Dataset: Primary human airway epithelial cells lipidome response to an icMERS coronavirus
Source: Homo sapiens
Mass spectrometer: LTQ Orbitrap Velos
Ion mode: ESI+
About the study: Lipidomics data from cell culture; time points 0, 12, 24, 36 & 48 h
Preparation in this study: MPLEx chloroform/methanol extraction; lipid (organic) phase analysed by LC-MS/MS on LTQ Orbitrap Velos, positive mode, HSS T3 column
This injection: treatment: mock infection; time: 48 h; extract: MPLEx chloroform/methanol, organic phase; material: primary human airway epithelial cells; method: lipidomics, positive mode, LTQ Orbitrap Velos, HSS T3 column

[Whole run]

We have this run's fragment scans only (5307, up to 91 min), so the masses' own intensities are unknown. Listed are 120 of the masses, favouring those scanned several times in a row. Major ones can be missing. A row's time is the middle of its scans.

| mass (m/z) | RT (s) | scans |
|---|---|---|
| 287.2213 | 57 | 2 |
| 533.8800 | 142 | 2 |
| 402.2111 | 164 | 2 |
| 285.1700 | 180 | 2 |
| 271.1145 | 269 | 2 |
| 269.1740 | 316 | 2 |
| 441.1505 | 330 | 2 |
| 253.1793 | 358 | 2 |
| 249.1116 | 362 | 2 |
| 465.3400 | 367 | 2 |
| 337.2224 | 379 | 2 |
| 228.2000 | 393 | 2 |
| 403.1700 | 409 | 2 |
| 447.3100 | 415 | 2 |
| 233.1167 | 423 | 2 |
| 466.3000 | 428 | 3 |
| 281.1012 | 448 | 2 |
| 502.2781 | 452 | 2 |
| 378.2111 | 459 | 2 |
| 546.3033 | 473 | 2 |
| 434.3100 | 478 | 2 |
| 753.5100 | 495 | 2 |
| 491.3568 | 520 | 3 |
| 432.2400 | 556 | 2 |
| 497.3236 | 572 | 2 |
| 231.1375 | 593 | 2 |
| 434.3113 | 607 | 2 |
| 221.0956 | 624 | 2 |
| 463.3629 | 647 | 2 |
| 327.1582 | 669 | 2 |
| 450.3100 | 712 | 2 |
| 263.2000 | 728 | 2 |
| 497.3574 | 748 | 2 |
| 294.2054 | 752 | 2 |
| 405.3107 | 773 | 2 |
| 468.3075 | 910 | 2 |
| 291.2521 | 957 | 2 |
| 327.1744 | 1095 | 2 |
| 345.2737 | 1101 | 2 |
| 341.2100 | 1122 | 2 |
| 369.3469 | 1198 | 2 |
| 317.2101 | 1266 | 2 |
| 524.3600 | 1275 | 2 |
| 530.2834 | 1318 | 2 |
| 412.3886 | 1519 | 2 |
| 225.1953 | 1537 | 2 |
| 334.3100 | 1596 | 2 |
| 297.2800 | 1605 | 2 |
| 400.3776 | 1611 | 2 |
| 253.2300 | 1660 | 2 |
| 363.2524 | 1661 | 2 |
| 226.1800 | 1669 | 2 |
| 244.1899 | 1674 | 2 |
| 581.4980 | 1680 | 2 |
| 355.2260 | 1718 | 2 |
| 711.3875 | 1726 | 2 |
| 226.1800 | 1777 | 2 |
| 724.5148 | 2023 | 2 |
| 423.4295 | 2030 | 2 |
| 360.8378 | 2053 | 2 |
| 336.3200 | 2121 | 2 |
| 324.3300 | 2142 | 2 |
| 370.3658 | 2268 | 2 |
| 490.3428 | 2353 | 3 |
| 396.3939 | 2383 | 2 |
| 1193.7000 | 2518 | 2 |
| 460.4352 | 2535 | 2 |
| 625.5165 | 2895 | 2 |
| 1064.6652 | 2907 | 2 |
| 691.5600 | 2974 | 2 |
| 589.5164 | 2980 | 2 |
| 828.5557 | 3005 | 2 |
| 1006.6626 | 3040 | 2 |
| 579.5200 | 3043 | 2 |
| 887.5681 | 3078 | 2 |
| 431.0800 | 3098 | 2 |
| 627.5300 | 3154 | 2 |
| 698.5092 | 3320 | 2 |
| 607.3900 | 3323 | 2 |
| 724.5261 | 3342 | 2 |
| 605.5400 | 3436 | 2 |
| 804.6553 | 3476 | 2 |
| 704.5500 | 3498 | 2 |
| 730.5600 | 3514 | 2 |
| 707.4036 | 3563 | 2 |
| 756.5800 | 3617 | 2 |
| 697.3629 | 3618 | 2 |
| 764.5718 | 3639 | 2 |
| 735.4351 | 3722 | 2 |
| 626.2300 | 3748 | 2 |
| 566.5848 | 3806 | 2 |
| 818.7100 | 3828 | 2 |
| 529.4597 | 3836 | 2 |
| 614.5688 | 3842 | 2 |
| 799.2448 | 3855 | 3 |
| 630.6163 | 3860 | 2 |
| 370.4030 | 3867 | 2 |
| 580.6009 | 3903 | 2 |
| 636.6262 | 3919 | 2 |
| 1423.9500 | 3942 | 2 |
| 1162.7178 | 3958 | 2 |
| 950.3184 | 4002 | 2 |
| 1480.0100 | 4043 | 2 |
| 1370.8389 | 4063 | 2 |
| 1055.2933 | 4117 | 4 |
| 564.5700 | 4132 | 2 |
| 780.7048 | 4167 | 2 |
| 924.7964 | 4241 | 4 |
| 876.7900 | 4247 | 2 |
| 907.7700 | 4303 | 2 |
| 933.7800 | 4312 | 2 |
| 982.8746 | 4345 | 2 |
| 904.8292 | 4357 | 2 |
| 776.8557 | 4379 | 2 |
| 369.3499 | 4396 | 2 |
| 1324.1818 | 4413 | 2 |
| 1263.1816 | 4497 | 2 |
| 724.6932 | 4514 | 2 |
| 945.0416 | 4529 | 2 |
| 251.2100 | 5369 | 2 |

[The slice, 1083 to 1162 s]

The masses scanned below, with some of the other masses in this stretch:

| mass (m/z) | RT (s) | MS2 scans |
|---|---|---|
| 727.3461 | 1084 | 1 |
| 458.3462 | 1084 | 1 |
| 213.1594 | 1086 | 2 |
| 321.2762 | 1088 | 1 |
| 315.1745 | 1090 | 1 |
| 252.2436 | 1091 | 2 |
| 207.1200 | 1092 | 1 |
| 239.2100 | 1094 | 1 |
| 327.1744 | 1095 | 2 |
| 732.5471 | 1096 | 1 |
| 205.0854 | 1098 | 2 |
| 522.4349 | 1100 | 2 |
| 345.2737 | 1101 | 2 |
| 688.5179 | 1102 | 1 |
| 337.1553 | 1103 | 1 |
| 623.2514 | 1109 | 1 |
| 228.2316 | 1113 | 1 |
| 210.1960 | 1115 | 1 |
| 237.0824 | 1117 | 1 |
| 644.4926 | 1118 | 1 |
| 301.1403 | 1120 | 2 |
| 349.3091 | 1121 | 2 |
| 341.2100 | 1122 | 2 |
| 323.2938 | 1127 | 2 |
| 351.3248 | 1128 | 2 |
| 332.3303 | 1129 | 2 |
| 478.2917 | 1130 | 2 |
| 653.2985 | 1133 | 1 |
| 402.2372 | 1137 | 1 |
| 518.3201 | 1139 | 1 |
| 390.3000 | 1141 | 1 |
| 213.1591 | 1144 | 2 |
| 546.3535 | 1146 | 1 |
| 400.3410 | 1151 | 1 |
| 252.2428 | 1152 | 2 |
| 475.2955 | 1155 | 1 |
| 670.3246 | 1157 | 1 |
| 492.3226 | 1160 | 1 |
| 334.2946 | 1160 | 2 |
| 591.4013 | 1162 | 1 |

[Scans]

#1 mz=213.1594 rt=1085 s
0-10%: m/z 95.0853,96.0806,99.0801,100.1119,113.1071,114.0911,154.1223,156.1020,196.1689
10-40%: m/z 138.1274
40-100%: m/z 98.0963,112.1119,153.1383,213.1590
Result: Likely formula C11H20N2O2 ([M+H]+, ion C11H21N2O2+). Confidence 0.90.
Peaks:
- 213.1590 C11H21N2O2+ (precursor)
- 153.1383 C9H17N2+ (loss of C2H4O2)
- 138.1274 C9H16N+ (loss of C2H5NO2)
- 114.0911 C6H12NO+ (loss of C5H9NO)
- 112.1119 C7H14N+
- 100.1119 C6H14N+
- 98.0963 C6H12N+
- 96.0806 C6H10N+
- 95.0853 C7H11+

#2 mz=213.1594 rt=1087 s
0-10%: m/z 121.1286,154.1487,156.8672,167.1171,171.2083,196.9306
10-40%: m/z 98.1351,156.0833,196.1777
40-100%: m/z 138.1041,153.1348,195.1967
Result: Composition C11H21N2O2+; not identified further. This scan alone may not settle the call. Some main peaks are unassigned, so the spectrum may be mixed.

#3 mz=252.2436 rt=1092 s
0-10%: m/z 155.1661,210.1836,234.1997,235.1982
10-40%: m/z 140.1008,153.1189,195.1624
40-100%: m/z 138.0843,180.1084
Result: Composition C15H30N3+; not identified further. This scan alone may not settle the call. Some main peaks are unassigned, so the spectrum may be mixed.

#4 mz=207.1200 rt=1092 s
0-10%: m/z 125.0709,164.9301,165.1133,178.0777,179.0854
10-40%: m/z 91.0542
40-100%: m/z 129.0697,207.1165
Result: Ranked ion formulas (unconfirmed): C13H19S+, score 0.29. Low-mass fragments fit 125.0709 C6H9N2O+, 91.0542 C7H7+. Often a marker: 91.0542 (benzyl or tropylium); isomers are possible.

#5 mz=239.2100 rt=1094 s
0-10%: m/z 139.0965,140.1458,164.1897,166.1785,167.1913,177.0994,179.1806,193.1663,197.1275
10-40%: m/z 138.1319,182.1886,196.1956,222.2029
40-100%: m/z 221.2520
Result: Composition C14H27N2O+; not identified further. This scan alone may not settle the call. Some main peaks are unassigned, so the spectrum may be mixed.

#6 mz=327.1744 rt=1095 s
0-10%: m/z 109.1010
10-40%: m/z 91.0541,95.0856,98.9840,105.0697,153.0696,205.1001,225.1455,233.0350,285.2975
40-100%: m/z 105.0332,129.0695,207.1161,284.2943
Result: Tentative composition C24H23O+. Confidence 0.57.
Candidates for C24H22O [M+H]+, with the chance of each:
- O=C(CC(CC=Cc1ccccc1)c1ccccc1)c1ccccc1 (in silico) (15%)
- other (85%)
Peaks:
- 207.1161 C16H15+
- 205.1001 C16H13+
- 153.0696 C12H9+
- 129.0695 C10H9+
- 109.1010 C8H13+
- 105.0697 C8H9+
- 105.0332 C7H5O+
- 95.0856 C7H11+
- 91.0541 C7H7+

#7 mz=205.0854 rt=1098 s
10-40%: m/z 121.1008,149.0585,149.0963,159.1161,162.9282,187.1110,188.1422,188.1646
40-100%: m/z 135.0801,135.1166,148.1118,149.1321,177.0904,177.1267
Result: Composition C12H13O3+; not identified further.

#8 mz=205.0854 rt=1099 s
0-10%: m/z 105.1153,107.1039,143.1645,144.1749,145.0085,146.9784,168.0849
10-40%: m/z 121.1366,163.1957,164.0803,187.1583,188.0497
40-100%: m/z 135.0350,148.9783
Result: Composition C12H13O3+; not identified further. This scan alone may not settle the call. Some main peaks are unassigned, so the spectrum may be mixed.

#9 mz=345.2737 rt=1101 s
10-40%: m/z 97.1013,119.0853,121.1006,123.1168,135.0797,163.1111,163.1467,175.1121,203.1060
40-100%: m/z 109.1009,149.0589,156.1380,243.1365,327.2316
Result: Likely formula C18H33NO4 ([M+NH4]+, ion C18H37N2O4+). Another ion of the same compound would help confirm this. Confidence 0.74.
Peaks:
- 175.1121 C12H15O+
- 163.1111 C11H15O+
- 156.1380 C9H18NO+
- 149.0589 C9H9O2+
- 135.0797 C9H11O+
- 123.1168 C9H15+
- 121.1006 C9H13+
- 119.0853 C9H11+
- 109.1009 C8H13+
- 97.1013 C7H13+

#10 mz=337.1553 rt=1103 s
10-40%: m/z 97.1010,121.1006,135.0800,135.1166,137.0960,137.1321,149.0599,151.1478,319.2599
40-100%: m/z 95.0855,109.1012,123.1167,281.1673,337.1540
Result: Ranked ion formulas (unconfirmed): C18H26O4P+, score 0.15. Low-mass fragments fit 151.1478 C11H19+, 137.1321 C10H17+, 137.0960 C9H13O+, 135.1166 C10H15+, 123.1167 C9H15+, 121.1006 C9H13+, 109.1012 C8H13+, 97.1010 C7H13+, 95.0855 C7H11+.

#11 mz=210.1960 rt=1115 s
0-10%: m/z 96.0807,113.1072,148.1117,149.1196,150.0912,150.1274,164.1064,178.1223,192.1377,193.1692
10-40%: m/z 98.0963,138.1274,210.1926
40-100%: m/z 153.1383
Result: Likely formula C12H23N3 ([M+H]+, ion C12H24N3+). Confidence 0.85.
Peaks:
- 193.1692 C12H21N2+ (loss of NH3)
- 153.1383 C9H17N2+ (loss of C3H7N)
- 150.1274 C10H16N+ (loss of C2H8N2)
- 138.1274 C9H16N+ (loss of C3H8N2)
- 113.1072 C6H13N2+ (loss of C6H11N)
- 98.0963 C6H12N+

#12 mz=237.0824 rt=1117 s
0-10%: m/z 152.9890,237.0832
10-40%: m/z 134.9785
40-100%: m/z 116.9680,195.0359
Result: Likely inorganic or metal-containing ion. Confidence 0.93.

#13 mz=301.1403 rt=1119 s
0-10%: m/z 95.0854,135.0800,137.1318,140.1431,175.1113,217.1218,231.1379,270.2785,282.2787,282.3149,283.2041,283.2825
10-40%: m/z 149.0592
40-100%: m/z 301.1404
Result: Likely formula C16H22O4 ([M+Na]+, ion C16H22NaO4+). Confidence 0.74.
Candidates for C16H22O4 [M+Na]+, with the chance of each:
- Dibutyl phthalate, CCCCOC(=O)c1ccccc1C(=O)OCCCC (5%)
- Dibutyl terephthalate, CCCCOC(=O)c1ccc(C(=O)OCCCC)cc1 (5%)
- other (90%)
Peaks:
- 301.1404 C16H22NaO4+ (precursor)
- 231.1379 C15H19O2+ (loss of CH3NaO2)
- 217.1218 C14H17O2+ (loss of C2H5NaO2)
- 175.1113 C12H15O+
- 149.0592 C9H9O2+
- 137.1318 C10H17+
- 135.0800 C9H11O+
- 95.0854 C7H11+

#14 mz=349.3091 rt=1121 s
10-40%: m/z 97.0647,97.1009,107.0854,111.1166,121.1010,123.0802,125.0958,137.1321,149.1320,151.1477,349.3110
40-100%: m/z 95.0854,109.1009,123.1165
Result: Composition C23H41O2+; not identified further. Confidence 0.97.
Peaks:
- 349.3110 C23H41O2+ (precursor)
- 151.1477 C11H19+
- 149.1320 C11H17+
- 137.1321 C10H17+
- 125.0958 C8H13O+
- 123.1165 C9H15+
- 123.0802 C8H11O+
- 121.1010 C9H13+
- 111.1166 C8H15+
- 109.1009 C8H13+
- 107.0854 C8H11+
- 97.1009 C7H13+
- 97.0647 C6H9O+
- 95.0854 C7H11+

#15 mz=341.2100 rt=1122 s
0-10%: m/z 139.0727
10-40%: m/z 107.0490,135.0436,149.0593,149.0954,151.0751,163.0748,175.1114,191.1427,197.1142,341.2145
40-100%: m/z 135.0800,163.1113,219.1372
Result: Likely formula C22H28O3 ([M+H]+, ion C22H29O3+). Confidence 0.84.
Peaks:
- 341.2145 C22H29O3+ (precursor)
- 219.1372 C14H19O2+
- 191.1427 C13H19O+
- 175.1114 C12H15O+
- 163.1113 C11H15O+
- 163.0748 C10H11O2+
- 151.0751 C9H11O2+
- 149.0954 C10H13O+
- 149.0593 C9H9O2+
- 135.0800 C9H11O+
- 135.0436 C8H7O2+
- 107.0490 C7H7O+

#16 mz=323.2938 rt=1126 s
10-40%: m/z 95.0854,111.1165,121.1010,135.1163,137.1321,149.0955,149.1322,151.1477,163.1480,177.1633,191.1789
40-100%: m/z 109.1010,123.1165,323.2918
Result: Composition C21H39O2+; not identified further. Confidence 0.99.
Peaks:
- 323.2918 C21H39O2+ (precursor)
- 191.1789 C14H23+
- 177.1633 C13H21+
- 163.1480 C12H19+
- 151.1477 C11H19+
- 149.1322 C11H17+
- 149.0955 C10H13O+
- 137.1321 C10H17+
- 135.1163 C10H15+
- 123.1165 C9H15+
- 121.1010 C9H13+
- 111.1165 C8H15+
- 109.1010 C8H13+
- 95.0854 C7H11+

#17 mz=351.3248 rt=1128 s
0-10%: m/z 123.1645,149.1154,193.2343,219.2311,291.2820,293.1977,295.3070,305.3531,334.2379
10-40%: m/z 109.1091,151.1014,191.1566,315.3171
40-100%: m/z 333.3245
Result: Tentative composition C23H43O2+. This scan alone may not settle the call. Some main peaks are unassigned, so the spectrum may be mixed.

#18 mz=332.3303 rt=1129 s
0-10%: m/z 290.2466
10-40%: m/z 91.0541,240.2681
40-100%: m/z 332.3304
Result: [M]+ of C23H42N; probably Benzyl-dimethyl-tetradecylammonium, CCCCCCCCCCCCCC[N+](C)(C)Cc1ccccc1 or a near isomer. Confidence 0.87. Likely class: Benzene and substituted derivatives.
Candidates, with the chance of each:
- Benzyl-dimethyl-tetradecylammonium, CCCCCCCCCCCCCC[N+](C)(C)Cc1ccccc1 as [M]+ (48%)
- N-benzyl-14-methylpentadecan-1-amine, CC(C)CCCCCCCCCCCCCNCc1ccccc1 as [M+H]+ (7%)
- N-benzyl-12-ethyltetradecan-1-amine, CCC(CC)CCCCCCCCCCCNCc1ccccc1 as [M+H]+ (5%)
- other (40%)
Peaks:
- 332.3304 C23H42N+ (precursor)
- 240.2681 C16H34N+ (loss of C7H8)
- 91.0541 C7H7+

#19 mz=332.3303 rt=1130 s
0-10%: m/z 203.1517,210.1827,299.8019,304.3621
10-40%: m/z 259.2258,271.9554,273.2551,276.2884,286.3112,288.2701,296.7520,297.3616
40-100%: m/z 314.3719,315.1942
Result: Composition C23H42N+; not identified further. This scan alone may not settle the call.

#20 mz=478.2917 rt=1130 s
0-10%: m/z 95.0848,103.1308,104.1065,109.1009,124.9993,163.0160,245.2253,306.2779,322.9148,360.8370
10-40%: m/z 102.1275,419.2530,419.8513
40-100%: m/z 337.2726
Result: Level 3: LPE 18:2 | C23H44NO7P | [M+H]+.
Peaks:
- 419.2530 C21H40O6P+ (loss of C2H5NO)
- 337.2726 C21H37O3+
- 109.1009 C8H13+
- 102.1275 C6H16N+
- 95.0848 C7H11+

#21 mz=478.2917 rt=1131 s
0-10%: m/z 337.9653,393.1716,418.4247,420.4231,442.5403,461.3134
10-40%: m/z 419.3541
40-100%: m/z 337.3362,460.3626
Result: Composition C23H45NO7P+; not identified further. This scan alone may not settle the call. Some main peaks are unassigned, so the spectrum may be mixed.

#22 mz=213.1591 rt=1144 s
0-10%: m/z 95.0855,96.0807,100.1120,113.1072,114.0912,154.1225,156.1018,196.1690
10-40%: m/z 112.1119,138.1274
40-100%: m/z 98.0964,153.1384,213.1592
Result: Composition C11H21N2O2+; not identified further. Confidence 0.99.
Peaks:
- 213.1592 C11H21N2O2+ (precursor)
- 153.1384 C9H17N2+ (loss of C2H4O2)
- 138.1274 C9H16N+ (loss of C2H5NO2)
- 112.1119 C7H14N+
- 98.0964 C6H12N+
- 96.0807 C6H10N+

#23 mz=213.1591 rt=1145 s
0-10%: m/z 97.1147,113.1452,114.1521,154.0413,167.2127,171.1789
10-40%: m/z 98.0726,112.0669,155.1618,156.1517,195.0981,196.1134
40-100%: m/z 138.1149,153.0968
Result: Tentative composition C11H21N2O2+. Some main peaks are unassigned, so the spectrum may be mixed.

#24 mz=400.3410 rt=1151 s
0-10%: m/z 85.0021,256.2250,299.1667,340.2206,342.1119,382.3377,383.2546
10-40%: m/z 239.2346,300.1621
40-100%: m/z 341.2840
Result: Tentative composition C23H46NO4+. Some main peaks are unassigned, so the spectrum may be mixed.

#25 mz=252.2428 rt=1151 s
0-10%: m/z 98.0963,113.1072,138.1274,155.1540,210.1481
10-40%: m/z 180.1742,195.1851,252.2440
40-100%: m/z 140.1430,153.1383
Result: Likely formula C15H29N3 ([M+H]+, ion C15H30N3+). Confidence 0.98.
Peaks:
- 252.2440 C15H30N3+ (precursor)
- 195.1851 C12H23N2+ (loss of C3H7N)
- 180.1742 C12H22N+ (loss of C3H8N2)
- 155.1540 C9H19N2+ (loss of C6H11N)
- 153.1383 C9H17N2+ (loss of C6H13N)
- 140.1430 C9H18N+
- 138.1274 C9H16N+
- 98.0963 C6H12N+

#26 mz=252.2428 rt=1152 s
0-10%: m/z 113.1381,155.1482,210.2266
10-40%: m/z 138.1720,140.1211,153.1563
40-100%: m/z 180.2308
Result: Composition C15H30N3+; not identified further. This scan alone may not settle the call. Some main peaks are unassigned, so the spectrum may be mixed.

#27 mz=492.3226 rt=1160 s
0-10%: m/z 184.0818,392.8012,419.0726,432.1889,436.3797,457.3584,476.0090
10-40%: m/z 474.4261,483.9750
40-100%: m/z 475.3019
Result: Tentative composition C28H47NO4P+. Another ion of the same compound would help confirm this.

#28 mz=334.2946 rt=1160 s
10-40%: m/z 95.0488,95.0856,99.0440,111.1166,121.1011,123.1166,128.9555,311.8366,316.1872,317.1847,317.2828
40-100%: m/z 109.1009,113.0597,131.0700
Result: Tentative composition C18H40NO4+. This spectrum alone may not be enough to confirm it. Confidence 0.62.
Candidates for C18H36O4 [M+NH4]+, with the chance of each:
- 9,10-Dihydroxystearic acid, CCCCCCCCC(O)C(O)CCCCCCCC(=O)O (40%)
- other (60%)
Peaks:
- 131.0700 C6H11O3+
- 123.1166 C9H15+
- 121.1011 C9H13+
- 113.0597 C6H9O2+
- 111.1166 C8H15+
- 109.1009 C8H13+
- 99.0440 C5H7O2+
- 95.0856 C7H11+
- 95.0488 C6H7O+

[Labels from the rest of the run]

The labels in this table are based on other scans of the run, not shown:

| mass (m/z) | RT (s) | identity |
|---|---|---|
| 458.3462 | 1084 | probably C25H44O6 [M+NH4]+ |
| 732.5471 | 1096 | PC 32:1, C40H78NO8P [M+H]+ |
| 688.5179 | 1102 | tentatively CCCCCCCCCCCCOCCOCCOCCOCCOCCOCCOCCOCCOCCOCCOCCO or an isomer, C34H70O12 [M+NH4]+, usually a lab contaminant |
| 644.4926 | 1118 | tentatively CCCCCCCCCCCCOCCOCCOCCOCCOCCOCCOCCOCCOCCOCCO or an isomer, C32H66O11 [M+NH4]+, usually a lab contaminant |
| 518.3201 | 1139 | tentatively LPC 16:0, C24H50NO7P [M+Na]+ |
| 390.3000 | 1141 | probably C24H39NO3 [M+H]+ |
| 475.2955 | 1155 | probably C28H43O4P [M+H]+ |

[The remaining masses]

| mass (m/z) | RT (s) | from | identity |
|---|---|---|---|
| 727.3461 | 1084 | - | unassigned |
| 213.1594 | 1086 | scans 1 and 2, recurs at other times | probably C11H20N2O2 [M+H]+ (perhaps background, or a peak's tail) |
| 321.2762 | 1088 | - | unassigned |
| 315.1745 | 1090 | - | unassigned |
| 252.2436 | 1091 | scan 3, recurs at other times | probably C15H30N3+ (the spectrum may be mixed) (perhaps background, or a peak's tail) |
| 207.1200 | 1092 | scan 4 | unassigned |
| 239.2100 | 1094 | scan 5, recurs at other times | probably C14H27N2O+ (the spectrum may be mixed) (perhaps background, or a peak's tail) |
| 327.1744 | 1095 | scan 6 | tentatively C24H23O+ |
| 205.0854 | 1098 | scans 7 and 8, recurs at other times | probably C12H13O3+ (perhaps background, or a peak's tail) |
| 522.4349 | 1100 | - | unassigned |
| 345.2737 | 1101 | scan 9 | probably C18H33NO4 [M+NH4]+ |
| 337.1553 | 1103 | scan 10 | unassigned |
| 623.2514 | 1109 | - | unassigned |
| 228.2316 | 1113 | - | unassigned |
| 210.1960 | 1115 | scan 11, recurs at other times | probably C12H23N3 [M+H]+ (perhaps background, or a peak's tail) |
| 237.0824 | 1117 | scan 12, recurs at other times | probably an inorganic or metal-containing ion (perhaps background, or a peak's tail) |
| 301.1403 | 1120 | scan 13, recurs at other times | probably C16H22O4 [M+Na]+ (perhaps background, or a peak's tail) |
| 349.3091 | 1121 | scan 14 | C23H41O2+ |
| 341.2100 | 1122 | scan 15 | probably C22H28O3 [M+H]+ |
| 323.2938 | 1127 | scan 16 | C21H39O2+ |
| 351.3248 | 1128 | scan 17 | tentatively C23H43O2+ (the spectrum may be mixed) |
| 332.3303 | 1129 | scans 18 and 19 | likely Benzyl-dimethyl-tetradecylammonium or an isomer, C23H42N [M]+, usually a lab contaminant |
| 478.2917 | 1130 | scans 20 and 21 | LPE 18:2, C23H44NO7P [M+H]+ |
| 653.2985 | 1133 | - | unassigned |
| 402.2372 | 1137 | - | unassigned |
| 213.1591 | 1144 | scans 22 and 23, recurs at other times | C11H21N2O2+ (perhaps background, or a peak's tail) |
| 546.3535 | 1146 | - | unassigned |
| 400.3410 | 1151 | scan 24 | tentatively C23H46NO4+ (the spectrum may be mixed) |
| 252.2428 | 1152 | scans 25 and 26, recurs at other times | probably C15H29N3 [M+H]+ (perhaps background, or a peak's tail) |
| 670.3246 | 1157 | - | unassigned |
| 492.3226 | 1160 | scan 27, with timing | probably [M+NH4]+ of the molecule that gives 475.2955 (C28H43O4P) |
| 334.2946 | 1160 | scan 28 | tentatively C18H40NO4+ |
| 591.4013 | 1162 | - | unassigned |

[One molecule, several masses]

- At 1155 s, 2 masses probably come from one molecule, C28H43O4P: 475.2955 [M+H]+ and 492.3226 [M+NH4]+.